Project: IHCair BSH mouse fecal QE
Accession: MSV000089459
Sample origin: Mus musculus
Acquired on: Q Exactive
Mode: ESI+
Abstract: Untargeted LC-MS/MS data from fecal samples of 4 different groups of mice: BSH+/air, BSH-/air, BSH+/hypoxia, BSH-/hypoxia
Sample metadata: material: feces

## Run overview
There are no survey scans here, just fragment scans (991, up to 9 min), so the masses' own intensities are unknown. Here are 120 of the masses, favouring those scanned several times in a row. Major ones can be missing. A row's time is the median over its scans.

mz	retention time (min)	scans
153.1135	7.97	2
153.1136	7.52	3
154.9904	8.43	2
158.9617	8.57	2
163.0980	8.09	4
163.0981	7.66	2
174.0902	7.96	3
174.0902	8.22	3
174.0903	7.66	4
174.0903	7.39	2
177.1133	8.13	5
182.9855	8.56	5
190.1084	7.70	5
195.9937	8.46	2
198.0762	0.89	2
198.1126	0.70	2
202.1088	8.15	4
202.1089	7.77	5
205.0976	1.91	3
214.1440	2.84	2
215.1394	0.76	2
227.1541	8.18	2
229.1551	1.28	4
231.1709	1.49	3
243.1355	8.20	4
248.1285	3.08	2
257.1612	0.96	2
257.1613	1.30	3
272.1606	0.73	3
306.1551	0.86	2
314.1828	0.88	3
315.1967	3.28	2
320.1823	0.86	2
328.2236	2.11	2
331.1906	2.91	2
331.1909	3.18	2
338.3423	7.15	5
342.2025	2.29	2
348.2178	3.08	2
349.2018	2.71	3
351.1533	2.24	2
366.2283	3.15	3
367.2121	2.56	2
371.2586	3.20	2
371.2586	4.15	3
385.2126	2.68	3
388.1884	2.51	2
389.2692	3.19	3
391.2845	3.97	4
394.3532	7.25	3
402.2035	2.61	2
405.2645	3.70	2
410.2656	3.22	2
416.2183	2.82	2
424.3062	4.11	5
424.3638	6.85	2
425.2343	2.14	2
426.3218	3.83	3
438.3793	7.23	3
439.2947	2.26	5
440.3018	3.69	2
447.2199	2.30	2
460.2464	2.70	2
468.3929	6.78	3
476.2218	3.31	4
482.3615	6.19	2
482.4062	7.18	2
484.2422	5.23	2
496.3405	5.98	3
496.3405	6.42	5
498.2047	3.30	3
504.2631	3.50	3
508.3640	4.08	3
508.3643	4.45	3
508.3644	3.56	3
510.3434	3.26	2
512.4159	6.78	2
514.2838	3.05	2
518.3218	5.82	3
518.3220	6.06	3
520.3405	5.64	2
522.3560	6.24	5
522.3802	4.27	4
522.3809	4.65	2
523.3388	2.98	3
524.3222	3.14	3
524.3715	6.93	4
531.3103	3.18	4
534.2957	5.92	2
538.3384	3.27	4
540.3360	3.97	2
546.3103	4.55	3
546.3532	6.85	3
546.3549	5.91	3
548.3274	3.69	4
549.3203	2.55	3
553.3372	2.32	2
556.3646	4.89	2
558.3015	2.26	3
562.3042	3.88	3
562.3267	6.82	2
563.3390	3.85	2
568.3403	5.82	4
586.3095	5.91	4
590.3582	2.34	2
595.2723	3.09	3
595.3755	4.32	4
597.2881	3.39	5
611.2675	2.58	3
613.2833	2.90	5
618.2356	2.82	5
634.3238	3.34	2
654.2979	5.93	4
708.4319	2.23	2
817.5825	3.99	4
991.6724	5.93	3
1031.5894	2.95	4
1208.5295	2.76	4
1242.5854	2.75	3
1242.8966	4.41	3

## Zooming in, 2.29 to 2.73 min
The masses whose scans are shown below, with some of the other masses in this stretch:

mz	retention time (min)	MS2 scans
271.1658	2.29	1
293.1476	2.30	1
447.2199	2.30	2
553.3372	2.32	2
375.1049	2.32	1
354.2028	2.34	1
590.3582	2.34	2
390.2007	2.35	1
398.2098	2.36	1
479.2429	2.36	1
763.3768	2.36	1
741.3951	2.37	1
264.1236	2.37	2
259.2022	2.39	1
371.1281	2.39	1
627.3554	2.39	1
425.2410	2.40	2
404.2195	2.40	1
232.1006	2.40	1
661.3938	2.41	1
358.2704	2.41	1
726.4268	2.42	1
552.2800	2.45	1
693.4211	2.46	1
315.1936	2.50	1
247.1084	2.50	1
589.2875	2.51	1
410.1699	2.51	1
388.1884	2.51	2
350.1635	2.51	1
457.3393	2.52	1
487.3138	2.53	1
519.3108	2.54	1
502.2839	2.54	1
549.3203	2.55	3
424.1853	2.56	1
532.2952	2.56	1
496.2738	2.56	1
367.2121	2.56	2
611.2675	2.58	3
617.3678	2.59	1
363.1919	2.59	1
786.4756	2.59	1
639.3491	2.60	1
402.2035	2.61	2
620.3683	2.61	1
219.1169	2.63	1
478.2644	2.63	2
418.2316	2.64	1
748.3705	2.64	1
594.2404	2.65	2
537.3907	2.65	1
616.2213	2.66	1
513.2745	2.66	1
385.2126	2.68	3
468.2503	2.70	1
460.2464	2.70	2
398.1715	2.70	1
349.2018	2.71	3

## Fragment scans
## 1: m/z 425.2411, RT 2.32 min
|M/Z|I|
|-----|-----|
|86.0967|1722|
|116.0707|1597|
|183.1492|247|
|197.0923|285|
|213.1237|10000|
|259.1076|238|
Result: Best ion formula, uncertain: C20H33N4O6+. Estimated probability 0.80. Likely class: Polypeptides.
Peaks:
86.0967 C5H12N+
116.0707 C5H10NO2+
213.1237 C10H17N2O3+

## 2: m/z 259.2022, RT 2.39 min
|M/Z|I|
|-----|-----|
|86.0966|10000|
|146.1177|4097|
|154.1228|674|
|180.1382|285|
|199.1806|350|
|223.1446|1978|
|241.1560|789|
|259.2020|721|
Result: [M+H]+ of C13H26N2O3; a weak lead is Leu-leu-ome, COC(=O)C(CC(C)C)NC(=O)C(N)CC(C)C or something close to it. Estimated probability 0.51. Likely class: Carboxylic acids and derivatives.
Peaks:
86.0966 C5H12N+
146.1177 C7H16NO2+
154.1228 C9H16NO+
259.2020 C13H27N2O3+ (precursor)

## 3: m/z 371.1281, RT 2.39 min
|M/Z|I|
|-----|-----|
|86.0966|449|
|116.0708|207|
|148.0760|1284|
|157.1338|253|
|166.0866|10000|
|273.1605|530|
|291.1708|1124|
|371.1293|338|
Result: Precursor loses SO3 to 291.1708. Candidate ion formulas, none certain: C16H23N2O6S+, score 0.45. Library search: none.

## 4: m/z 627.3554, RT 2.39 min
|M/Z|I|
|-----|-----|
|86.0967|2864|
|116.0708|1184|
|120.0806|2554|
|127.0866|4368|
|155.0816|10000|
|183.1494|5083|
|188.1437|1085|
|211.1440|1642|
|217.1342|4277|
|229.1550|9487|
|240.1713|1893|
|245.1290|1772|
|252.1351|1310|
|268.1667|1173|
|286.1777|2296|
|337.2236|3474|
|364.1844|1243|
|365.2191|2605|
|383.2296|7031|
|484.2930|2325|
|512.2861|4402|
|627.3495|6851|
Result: By mass alone: 155.0816 C7H11N2O2+, 127.0866 C6H11N2O+, 120.0806 C8H10N+, 116.0708 C5H10NO2+, 86.0967 C5H12N+. Often a marker: 120.0806 (phenylalanine immonium), 86.0967 (leucine or isoleucine immonium); isomers are possible. No formula scored well. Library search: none.

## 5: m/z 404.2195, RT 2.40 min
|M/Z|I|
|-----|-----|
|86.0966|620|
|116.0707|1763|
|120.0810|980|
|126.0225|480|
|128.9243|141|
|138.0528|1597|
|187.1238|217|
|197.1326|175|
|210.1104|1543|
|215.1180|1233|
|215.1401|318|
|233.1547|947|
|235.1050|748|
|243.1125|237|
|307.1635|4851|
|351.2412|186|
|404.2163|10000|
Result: By mass alone: 120.0810 C8H10N+, 116.0707 C5H10NO2+, 86.0966 C5H12N+. Often a marker: 120.0810 (phenylalanine immonium); isomers are possible. No formula scored well. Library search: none.

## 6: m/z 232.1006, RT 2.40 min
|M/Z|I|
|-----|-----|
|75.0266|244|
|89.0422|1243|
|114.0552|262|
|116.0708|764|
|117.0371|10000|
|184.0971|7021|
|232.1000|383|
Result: [M+H]+ of C10H17NO3S, probably 1-(4-methylsulfanylbutanoyl)pyrrolidine-2-carboxylic acid, CSCCCC(=O)N1CCCC1C(=O)O. Estimated probability 0.79. Likely class: Carboxylic acids and derivatives.
Peaks:
89.0422 C4H9S+ (*CCCSC)
116.0708 C5H10NO2+ (*N1CCCC1C(=O)O)
117.0371 C5H9OS+ (*C(=O)CCCSC)
184.0971 C9H14NO3+ loss of CH4S
232.1000 C10H18NO3S+ (precursor)
Candidates for C10H17NO3S [M+H]+, with the chance of each:
1-(4-methylsulfanylbutanoyl)pyrrolidine-2-carboxylic acid, CSCCCC(=O)N1CCCC1C(=O)O (79%)
none of these (21%)

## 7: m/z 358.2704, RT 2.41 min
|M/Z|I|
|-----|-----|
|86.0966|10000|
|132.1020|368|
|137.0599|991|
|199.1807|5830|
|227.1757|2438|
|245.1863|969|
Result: Likely formula C18H35N3O4 ([M+H]+, ion C18H36N3O4+). Estimated probability 0.98.
Peaks:
86.0966 C5H12N+
137.0599 C8H9O2+
199.1807 C11H23N2O+
227.1757 C12H23N2O2+
245.1863 C12H25N2O3+
Candidates for C18H35N3O4 [M+H]+, with the chance of each:
Leu-leu-leu, CC(C)CC(N)C(=O)NC(CC(C)C)C(=O)NC(CC(C)C)C(=O)O (15%)
Ile-Ile-Ile, CCC(C)C(N)C(=O)NC(C(=O)NC(C(=O)O)C(C)CC)C(C)CC (4%)
none of these (81%)

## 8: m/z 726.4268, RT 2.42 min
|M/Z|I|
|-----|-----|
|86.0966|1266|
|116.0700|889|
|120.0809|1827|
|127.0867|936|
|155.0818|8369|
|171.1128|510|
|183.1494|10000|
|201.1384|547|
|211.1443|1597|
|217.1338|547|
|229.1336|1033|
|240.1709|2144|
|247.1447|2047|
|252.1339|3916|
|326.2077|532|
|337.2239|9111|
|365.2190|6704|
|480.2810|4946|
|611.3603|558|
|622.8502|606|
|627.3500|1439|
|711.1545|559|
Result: By mass alone: 155.0818 C7H11N2O2+, 127.0867 C6H11N2O+, 120.0809 C8H10N+, 116.0700 C5H10NO2+, 86.0966 C5H12N+. Often a marker: 120.0809 (phenylalanine immonium); isomers are possible. No formula scored well. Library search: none.

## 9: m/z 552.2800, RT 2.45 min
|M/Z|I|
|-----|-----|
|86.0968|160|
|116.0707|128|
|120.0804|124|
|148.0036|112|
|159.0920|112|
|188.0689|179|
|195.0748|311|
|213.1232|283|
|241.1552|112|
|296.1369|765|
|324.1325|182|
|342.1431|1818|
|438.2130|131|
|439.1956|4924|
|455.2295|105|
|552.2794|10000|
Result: [M+Na]+ of C27H39N5O6; a weak lead is CC(C)CC(NC(=O)C1CCCN1C(=O)C(Cc1ccccc1)NC(=O)C1CCCN1C(=O)CN)C(=O)O or something close to it. Estimated probability 0.52. Likely class: Polypeptides.
Peaks:
195.0748 C7H12N2NaO3+
213.1232 C10H17N2O3+
342.1431 C16H21N3NaO4+
439.1956 C21H28N4NaO5+
552.2794 C27H39N5NaO6+ (precursor)

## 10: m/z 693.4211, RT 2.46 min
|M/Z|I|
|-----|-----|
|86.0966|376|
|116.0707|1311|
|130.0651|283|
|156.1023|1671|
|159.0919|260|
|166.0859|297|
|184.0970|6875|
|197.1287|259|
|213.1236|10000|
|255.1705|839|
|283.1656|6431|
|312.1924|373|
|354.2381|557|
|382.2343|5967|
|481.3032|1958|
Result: Likely formula C34H56N6O9 ([M+H]+, ion C34H57N6O9+). Estimated probability 0.74.
Peaks:
116.0707 C5H10NO2+
156.1023 C8H14NO2+
184.0970 C9H14NO3+
213.1236 C10H17N2O3+
255.1705 C13H23N2O3+
354.2381 C18H32N3O4+
382.2343 C19H32N3O5+
481.3032 C24H41N4O6+
Candidates for C34H56N6O9 [M+H]+, with the chance of each:
CC(O)CC(=O)N1CCCC1C(=O)NC(C(=O)NC(C(=O)NC(C(=O)N1CCCC1C(=O)N1CCCC1C(=O)O)C(C)C)C(C)C)C(C)C (in silico) (18%)
none of these (82%)

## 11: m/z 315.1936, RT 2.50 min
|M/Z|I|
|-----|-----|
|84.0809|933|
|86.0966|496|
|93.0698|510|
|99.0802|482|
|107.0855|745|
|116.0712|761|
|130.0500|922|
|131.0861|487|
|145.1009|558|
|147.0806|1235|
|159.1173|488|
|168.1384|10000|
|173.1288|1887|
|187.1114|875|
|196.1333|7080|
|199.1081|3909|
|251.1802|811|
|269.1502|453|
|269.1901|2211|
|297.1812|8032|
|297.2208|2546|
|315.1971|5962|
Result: Best ion formula, uncertain: C20H27O3+. Much of the strong signal is not assigned to this ion.

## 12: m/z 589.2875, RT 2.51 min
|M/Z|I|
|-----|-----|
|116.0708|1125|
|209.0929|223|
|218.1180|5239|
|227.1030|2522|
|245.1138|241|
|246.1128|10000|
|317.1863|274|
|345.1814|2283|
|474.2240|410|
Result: Best ion formula, uncertain: C29H41N4O9+. Estimated probability 0.69.
Peaks:
116.0708 C5H10NO2+
218.1180 C13H16NO2+
227.1030 C10H15N2O4+
246.1128 C14H16NO3+
345.1814 C19H25N2O4+
474.2240 C24H32N3O7+

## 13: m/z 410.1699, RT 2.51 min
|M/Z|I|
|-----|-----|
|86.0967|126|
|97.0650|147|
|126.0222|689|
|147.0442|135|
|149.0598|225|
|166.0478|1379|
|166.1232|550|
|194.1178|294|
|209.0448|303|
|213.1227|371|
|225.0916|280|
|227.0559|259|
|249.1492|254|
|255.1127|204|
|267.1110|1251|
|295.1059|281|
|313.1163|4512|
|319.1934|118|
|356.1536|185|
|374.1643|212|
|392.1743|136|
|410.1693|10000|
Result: Best ion formula, uncertain: C20H25N3NaO5+. Estimated probability 0.59.
Peaks:
149.0598 C9H9O2+
166.0478 C6H9NNaO3+
166.1232 C10H16NO+
194.1178 C11H16NO2+
209.0448 C10H9O5+
213.1227 C10H17N2O3+
225.0916 C15H13O2+
249.1492 C15H21O3+
255.1127 C15H15N2O2+
267.1110 C14H16N2NaO2+
295.1059 C15H16N2NaO3+
313.1163 C15H18N2NaO4+ loss of C5H7NO
410.1693 C20H25N3NaO5+ (precursor)
Candidates for C20H25N3O5 [M+Na]+, with the chance of each:
O=CN1CCCC1C(=O)NC(Cc1ccccc1)C(=O)N1CCCC1C(=O)O (in silico) (14%)
none of these (86%)

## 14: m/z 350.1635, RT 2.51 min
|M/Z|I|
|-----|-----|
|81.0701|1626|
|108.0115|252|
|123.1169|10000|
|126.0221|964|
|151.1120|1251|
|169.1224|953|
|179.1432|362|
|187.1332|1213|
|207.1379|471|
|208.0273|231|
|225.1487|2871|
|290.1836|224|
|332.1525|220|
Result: Candidate ion formulas, none certain: C15H28NO6S+, score 0.80; C17H25N3O3P+, score 0.19. The first would be C15H27NO6S as [M+H]+. Assuming C15H28NO6S+: fragments: 225.1487 C13H21O3+, 207.1379 C13H19O2+, 187.1332 C10H19O3+, 169.1224 C10H17O2+, 151.1120 C10H15O+, 126.0221 C2H8NO3S+, 123.1169 C9H15+, 81.0701 C6H9+. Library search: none.

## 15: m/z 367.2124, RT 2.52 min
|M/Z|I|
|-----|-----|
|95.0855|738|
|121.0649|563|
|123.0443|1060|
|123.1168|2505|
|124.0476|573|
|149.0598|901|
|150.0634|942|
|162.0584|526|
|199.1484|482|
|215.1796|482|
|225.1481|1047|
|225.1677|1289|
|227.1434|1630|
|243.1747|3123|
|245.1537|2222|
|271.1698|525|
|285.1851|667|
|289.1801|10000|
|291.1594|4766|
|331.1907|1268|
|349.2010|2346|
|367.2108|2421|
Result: Likely formula C20H30O6 ([M+H]+, ion C20H31O6+). Estimated probability 0.89.
Peaks:
95.0855 C7H11+
121.0649 C8H9O+
123.0443 C7H7O2+
123.1168 C9H15+
149.0598 C9H9O2+
199.1484 C15H19+
215.1796 C16H23+
225.1481 C13H21O3+
243.1747 C17H23O+
245.1537 C16H21O2+
271.1698 C18H23O2+
285.1851 C19H25O2+
289.1801 C18H25O3+ loss of C2H6O3
291.1594 C17H23O4+ loss of C3H8O2
331.1907 C20H27O4+ loss of 2 H2O
349.2010 C20H29O5+ loss of H2O
367.2108 C20H31O6+ (precursor)

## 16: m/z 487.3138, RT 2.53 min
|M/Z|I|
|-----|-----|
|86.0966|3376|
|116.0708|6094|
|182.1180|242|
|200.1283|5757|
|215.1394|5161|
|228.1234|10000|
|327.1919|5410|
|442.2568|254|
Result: By mass alone: 116.0708 C5H10NO2+, 86.0966 C5H12N+. Often a marker: 86.0966 (leucine or isoleucine immonium); isomers are possible. No formula scored well. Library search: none.

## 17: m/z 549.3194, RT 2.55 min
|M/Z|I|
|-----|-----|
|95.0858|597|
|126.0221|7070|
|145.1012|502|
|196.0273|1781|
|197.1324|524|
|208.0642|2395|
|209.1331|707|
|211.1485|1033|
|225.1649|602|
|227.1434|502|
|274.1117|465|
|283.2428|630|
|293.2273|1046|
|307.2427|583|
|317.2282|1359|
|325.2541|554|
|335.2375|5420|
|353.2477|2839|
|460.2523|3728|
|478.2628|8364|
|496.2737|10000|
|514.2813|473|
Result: Likely formula C26H45NO8S ([M+NH4]+, ion C26H49N2O8S+). Estimated probability 0.81. Likely class: Steroids and steroid derivatives.
Peaks:
95.0858 C7H11+
126.0221 C2H8NO3S+
145.1012 C11H13+
196.0273 C5H10NO5S+
197.1324 C15H17+
208.0642 C7H14NO4S+
211.1485 C16H19+
225.1649 C17H21+
227.1434 C16H19O+
274.1117 C12H20NO4S+
283.2428 C21H31+
325.2541 C23H33O+
460.2523 C26H38NO4S+
478.2628 C26H40NO5S+
496.2737 C26H42NO6S+ loss of 2 H2O + NH3
Candidates for C26H45NO8S [M+NH4]+, with the chance of each:
CC(CCC(=O)NCCS(=O)(=O)O)C1CCC2(O)C3C(O)CC4CC(O)CC(O)C4(C)C3CCC12C (7%)
CC(CCC(=O)NCCS(=O)(=O)O)C1CCC2C3C(O)CC4C(O)C(O)CCC4(C)C3CC(O)C12C (4%)
none of these (89%)

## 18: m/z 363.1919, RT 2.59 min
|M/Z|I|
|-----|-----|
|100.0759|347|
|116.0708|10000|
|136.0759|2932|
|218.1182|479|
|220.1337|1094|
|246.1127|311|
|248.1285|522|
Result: Best ion formula, uncertain: C19H27N2O5+. Estimated probability 0.69. Likely class: Carboxylic acids and derivatives.
Peaks:
116.0708 C5H10NO2+
136.0759 C8H10NO+
218.1182 C13H16NO2+
220.1337 C13H18NO2+
248.1285 C14H18NO3+

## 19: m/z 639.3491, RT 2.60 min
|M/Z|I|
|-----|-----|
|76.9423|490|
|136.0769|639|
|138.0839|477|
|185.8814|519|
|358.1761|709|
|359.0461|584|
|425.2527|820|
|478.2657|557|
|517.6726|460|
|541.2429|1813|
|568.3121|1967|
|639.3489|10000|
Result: Likely formula C31H48N6O7 ([M+Na]+, ion C31H48N6NaO7+). Estimated probability 0.89. Likely class: Polypeptides. Another ion of the same compound would help confirm this.
Peaks:
358.1761 C19H24N3O4+
359.0461 C12H10N5NaO7+•
639.3489 C31H48N6NaO7+ (precursor)

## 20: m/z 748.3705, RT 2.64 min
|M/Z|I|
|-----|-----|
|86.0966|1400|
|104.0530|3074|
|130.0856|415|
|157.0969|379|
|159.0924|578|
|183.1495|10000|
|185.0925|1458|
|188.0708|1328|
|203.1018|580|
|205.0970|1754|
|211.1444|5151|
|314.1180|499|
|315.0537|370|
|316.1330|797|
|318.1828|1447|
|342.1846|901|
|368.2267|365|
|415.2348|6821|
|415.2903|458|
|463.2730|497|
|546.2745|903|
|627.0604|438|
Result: [M+H]+ of C35H53N7O9S; a weak lead is CSCCC(NC(=O)C(NC(=O)C(N)C(C)O)C(C)O)C(=O)N1CCCC1C(=O)NC(CC(C)C)C(=O)NC(Cc1c[nH]c2ccccc12)C(=O)O or something close to it. Estimated probability 0.51. Likely class: Carboxylic acids and derivatives.
Peaks:
86.0966 C5H12N+
104.0530 C4H10NS+
130.0856 C6H12NO2+
159.0924 C10H11N2+
183.1495 C10H19N2O+
185.0925 C8H13N2O3+
205.0970 C11H13N2O2+
211.1444 C11H19N2O2+
Candidates for C35H53N7O9S [M+H]+, with the chance of each:
CSCCC(NC(=O)C(NC(=O)C(N)C(C)O)C(C)O)C(=O)N1CCCC1C(=O)NC(CC(C)C)C(=O)NC(Cc1c[nH]c2ccccc12)C(=O)O (33%)
none of these (67%)

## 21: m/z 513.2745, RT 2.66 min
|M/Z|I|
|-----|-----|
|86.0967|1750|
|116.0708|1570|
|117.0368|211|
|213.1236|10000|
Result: By mass alone: 116.0708 C5H10NO2+, 86.0967 C5H12N+. Often a marker: 86.0967 (leucine or isoleucine immonium); isomers are possible. Candidate ion formulas, none certain: C24H41N4O6S+, score 0.16. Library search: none.

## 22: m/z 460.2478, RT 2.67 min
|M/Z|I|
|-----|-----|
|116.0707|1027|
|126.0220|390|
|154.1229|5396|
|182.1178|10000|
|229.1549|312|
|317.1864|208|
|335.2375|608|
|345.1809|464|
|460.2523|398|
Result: Candidate ion formulas, none certain: C21H38N3O6S+, score 0.66. The first would be C21H37N3O6S as [M+H]+. Assuming C21H38N3O6S+: assigned product ions: 345.1809 C19H25N2O4+, 335.2375 C16H35N2O3S+, 182.1178 C10H16NO2+, 154.1229 C9H16NO+, 116.0707 C5H10NO2+. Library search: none.

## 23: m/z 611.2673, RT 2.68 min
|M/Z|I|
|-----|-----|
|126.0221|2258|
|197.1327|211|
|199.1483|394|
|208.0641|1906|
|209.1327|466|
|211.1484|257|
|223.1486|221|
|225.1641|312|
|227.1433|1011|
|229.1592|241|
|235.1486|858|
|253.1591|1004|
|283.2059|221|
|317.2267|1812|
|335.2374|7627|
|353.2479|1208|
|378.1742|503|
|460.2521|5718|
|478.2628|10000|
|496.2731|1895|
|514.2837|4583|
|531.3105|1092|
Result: Likely formula C26H43NO10S2 ([M+NH4]+, ion C26H47N2O10S2+). Estimated probability 0.81.
Peaks:
126.0221 C2H8NO3S+
208.0641 C7H14NO4S+
227.1433 C16H19O+
514.2837 C26H44NO7S+ loss of H3NO3S
531.3105 C26H47N2O7S+ loss of SO3

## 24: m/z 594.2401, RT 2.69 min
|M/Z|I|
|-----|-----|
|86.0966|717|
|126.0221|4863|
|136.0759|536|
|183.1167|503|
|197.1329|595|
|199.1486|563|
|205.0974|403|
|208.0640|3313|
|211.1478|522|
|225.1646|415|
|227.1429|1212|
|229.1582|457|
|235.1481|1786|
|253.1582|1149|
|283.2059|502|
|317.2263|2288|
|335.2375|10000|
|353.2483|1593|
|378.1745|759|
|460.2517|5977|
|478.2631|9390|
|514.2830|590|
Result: Comes out with scan 23, and together they fit one molecule, C26H43NO10S2, as [M+NH4]+ there and [M+H]+ here. That would make the ion C26H44NO10S2+.
Peaks:
86.0966 C5H12N+
126.0221 C2H8NO3S+
136.0759 C8H10NO+
183.1167 C14H15+
197.1329 C15H17+
199.1486 C15H19+
208.0640 C7H14NO4S+
211.1478 C16H19+
225.1646 C17H21+
227.1429 C16H19O+
229.1582 C16H21O+
235.1481 C18H19+
253.1582 C18H21O+
283.2059 C20H27O+
317.2263 C24H29+
335.2375 C24H31O+
353.2483 C24H33O2+
460.2517 C23H40O7S+•
478.2631 C22H40NO10+
514.2830 C26H44NO7S+ loss of SO3
Candidates for C26H43NO10S2 [M+H]+, with the chance of each:
CC(CCC(=O)NCCS(=O)(=O)O)C1CCC2C3C(OS(=O)(=O)O)CC4CC(=O)CCC4(C)C3CC(O)C12C (in silico) (10%)
CC(CCC(=O)NCCS(=O)(=O)O)C1CCC2C3C(=O)CC4CC(OS(=O)(=O)O)CCC4(C)C3CC(O)C12C (in silico) (4%)
CC(CCC(=O)NCCS(=O)(=O)O)C1CCC2C3C(O)CC4CC(=O)CCC4(C)C3CC(OS(=O)(=O)O)C12C (in silico) (3%)
none of these (83%)

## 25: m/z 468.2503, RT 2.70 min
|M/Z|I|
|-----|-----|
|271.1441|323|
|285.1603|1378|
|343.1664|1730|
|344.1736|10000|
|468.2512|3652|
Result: Candidate ion formulas, none certain: C26H34N3O5+, score 0.78. The first would be C26H33N3O5 as [M+H]+. Assuming C26H34N3O5+: assigned product ions: 343.1664 C19H23N2O4+, 285.1603 C17H21N2O2+. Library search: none.

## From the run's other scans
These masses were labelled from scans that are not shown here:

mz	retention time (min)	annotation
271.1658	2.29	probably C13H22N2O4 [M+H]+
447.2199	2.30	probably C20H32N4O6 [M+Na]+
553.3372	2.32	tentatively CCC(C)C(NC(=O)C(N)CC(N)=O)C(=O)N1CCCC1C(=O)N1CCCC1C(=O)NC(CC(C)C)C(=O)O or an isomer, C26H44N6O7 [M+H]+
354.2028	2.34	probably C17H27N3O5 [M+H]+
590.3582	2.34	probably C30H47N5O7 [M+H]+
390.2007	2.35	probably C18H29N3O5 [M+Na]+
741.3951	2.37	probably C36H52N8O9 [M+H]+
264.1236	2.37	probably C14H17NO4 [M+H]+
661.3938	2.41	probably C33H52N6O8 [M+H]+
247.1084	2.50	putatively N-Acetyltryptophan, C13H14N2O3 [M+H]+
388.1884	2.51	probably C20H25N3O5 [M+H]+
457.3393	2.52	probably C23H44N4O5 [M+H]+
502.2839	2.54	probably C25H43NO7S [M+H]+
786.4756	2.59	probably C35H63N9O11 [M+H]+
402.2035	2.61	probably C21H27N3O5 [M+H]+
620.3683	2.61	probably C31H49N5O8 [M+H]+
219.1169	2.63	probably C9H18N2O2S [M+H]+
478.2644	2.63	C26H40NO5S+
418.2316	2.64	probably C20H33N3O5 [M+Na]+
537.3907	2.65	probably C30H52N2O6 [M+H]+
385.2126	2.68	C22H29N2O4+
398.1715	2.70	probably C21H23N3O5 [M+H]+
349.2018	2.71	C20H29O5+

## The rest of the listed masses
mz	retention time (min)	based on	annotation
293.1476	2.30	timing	probably [M+Na]+ of the molecule that gives 271.1658 (C13H22N2O4)
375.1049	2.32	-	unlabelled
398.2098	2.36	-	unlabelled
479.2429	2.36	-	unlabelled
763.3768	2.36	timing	probably [M+Na]+ of the molecule that gives 741.3951 (C36H52N8O9)
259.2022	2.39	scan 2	tentatively Leu-leu-ome or an isomer, C13H26N2O3 [M+H]+
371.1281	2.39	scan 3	unlabelled
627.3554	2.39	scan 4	unlabelled
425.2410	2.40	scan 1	tentatively C20H33N4O6+
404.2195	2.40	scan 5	unlabelled
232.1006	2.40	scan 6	likely 1-(4-methylsulfanylbutanoyl)pyrrolidine-2-carboxylic acid, C10H17NO3S [M+H]+
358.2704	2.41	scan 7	probably C18H35N3O4 [M+H]+
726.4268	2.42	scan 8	unlabelled
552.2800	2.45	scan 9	tentatively CC(C)CC(NC(=O)C1CCCN1C(=O)C(Cc1ccccc1)NC(=O)C1CCCN1C(=O)CN)C(=O)O or an isomer, C27H39N5O6 [M+Na]+
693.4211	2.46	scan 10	probably C34H56N6O9 [M+H]+
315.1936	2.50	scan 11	tentatively C20H27O3+ (the spectrum may be mixed)
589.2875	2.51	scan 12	tentatively C29H41N4O9+
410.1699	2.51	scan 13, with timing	probably [M+Na]+ of the molecule that gives 388.1884 (C20H25N3O5)
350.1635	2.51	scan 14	unlabelled
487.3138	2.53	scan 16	unlabelled
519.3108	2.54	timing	probably [M+NH4]+ of the molecule that gives 502.2839 (C25H43NO7S)
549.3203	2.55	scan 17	probably C26H45NO8S [M+NH4]+
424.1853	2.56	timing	probably [M+Na]+ of the molecule that gives 402.2035 (C21H27N3O5)
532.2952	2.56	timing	probably [M+H]+ of the molecule that gives 549.3203 (C26H45NO8S)
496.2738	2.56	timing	probably [M+H-2H2O]+ of the molecule that gives 549.3203 (C26H45NO8S)
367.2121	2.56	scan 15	probably C20H30O6 [M+H]+
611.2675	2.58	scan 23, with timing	probably [M+NH4]+ of the molecule that gives 594.2404 (C26H43NO10S2)
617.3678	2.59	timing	probably [M+H]+ of the molecule that gives 639.3491 (C31H48N6O7)
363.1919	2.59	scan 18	tentatively C19H27N2O5+
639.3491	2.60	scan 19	probably C31H48N6O7 [M+Na]+
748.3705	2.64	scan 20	tentatively CSCCC(NC(=O)C(NC(=O)C(N)C(C)O)C(C)O)C(=O)N1CCCC1C(=O)NC(CC(C)C)C(=O)NC(Cc1c[nH]c2ccccc12)C(=O)O or an isomer, C35H53N7O9S [M+H]+
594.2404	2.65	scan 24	probably C26H43NO10S2 [M+H]+
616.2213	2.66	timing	probably [M+Na]+ of the molecule that gives 594.2404 (C26H43NO10S2)
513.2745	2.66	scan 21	unlabelled
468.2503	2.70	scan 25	unlabelled
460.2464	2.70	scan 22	unlabelled

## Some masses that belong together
- At 2.29 min, 2 masses probably come from one molecule, C13H22N2O4: 271.1658 [M+H]+ and 293.1476 [M+Na]+.
- At 2.37 min, 2 masses probably come from one molecule, C36H52N8O9: 741.3951 [M+H]+ and 763.3768 [M+Na]+.
- At 2.51 min, 2 masses probably come from one molecule, C20H25N3O5: 388.1884 [M+H]+ and 410.1699 [M+Na]+.
- At 2.54 min, 2 masses probably come from one molecule, C25H43NO7S: 502.2839 [M+H]+ and 519.3108 [M+NH4]+.
- At 2.55 min, 3 masses probably come from one molecule, C26H45NO8S: 549.3203 [M+NH4]+, 532.2952 [M+H]+ and 496.2738 [M+H-2H2O]+.
- At 2.60 min, 2 masses probably come from one molecule, C31H48N6O7: 639.3491 [M+Na]+ and 617.3678 [M+H]+.
- At 2.61 min, 2 masses probably come from one molecule, C21H27N3O5: 402.2035 [M+H]+ and 424.1853 [M+Na]+.
- At 2.65 min, 3 masses probably come from one molecule, C26H43NO10S2: 594.2404 [M+H]+, 616.2213 [M+Na]+ and 611.2675 [M+NH4]+.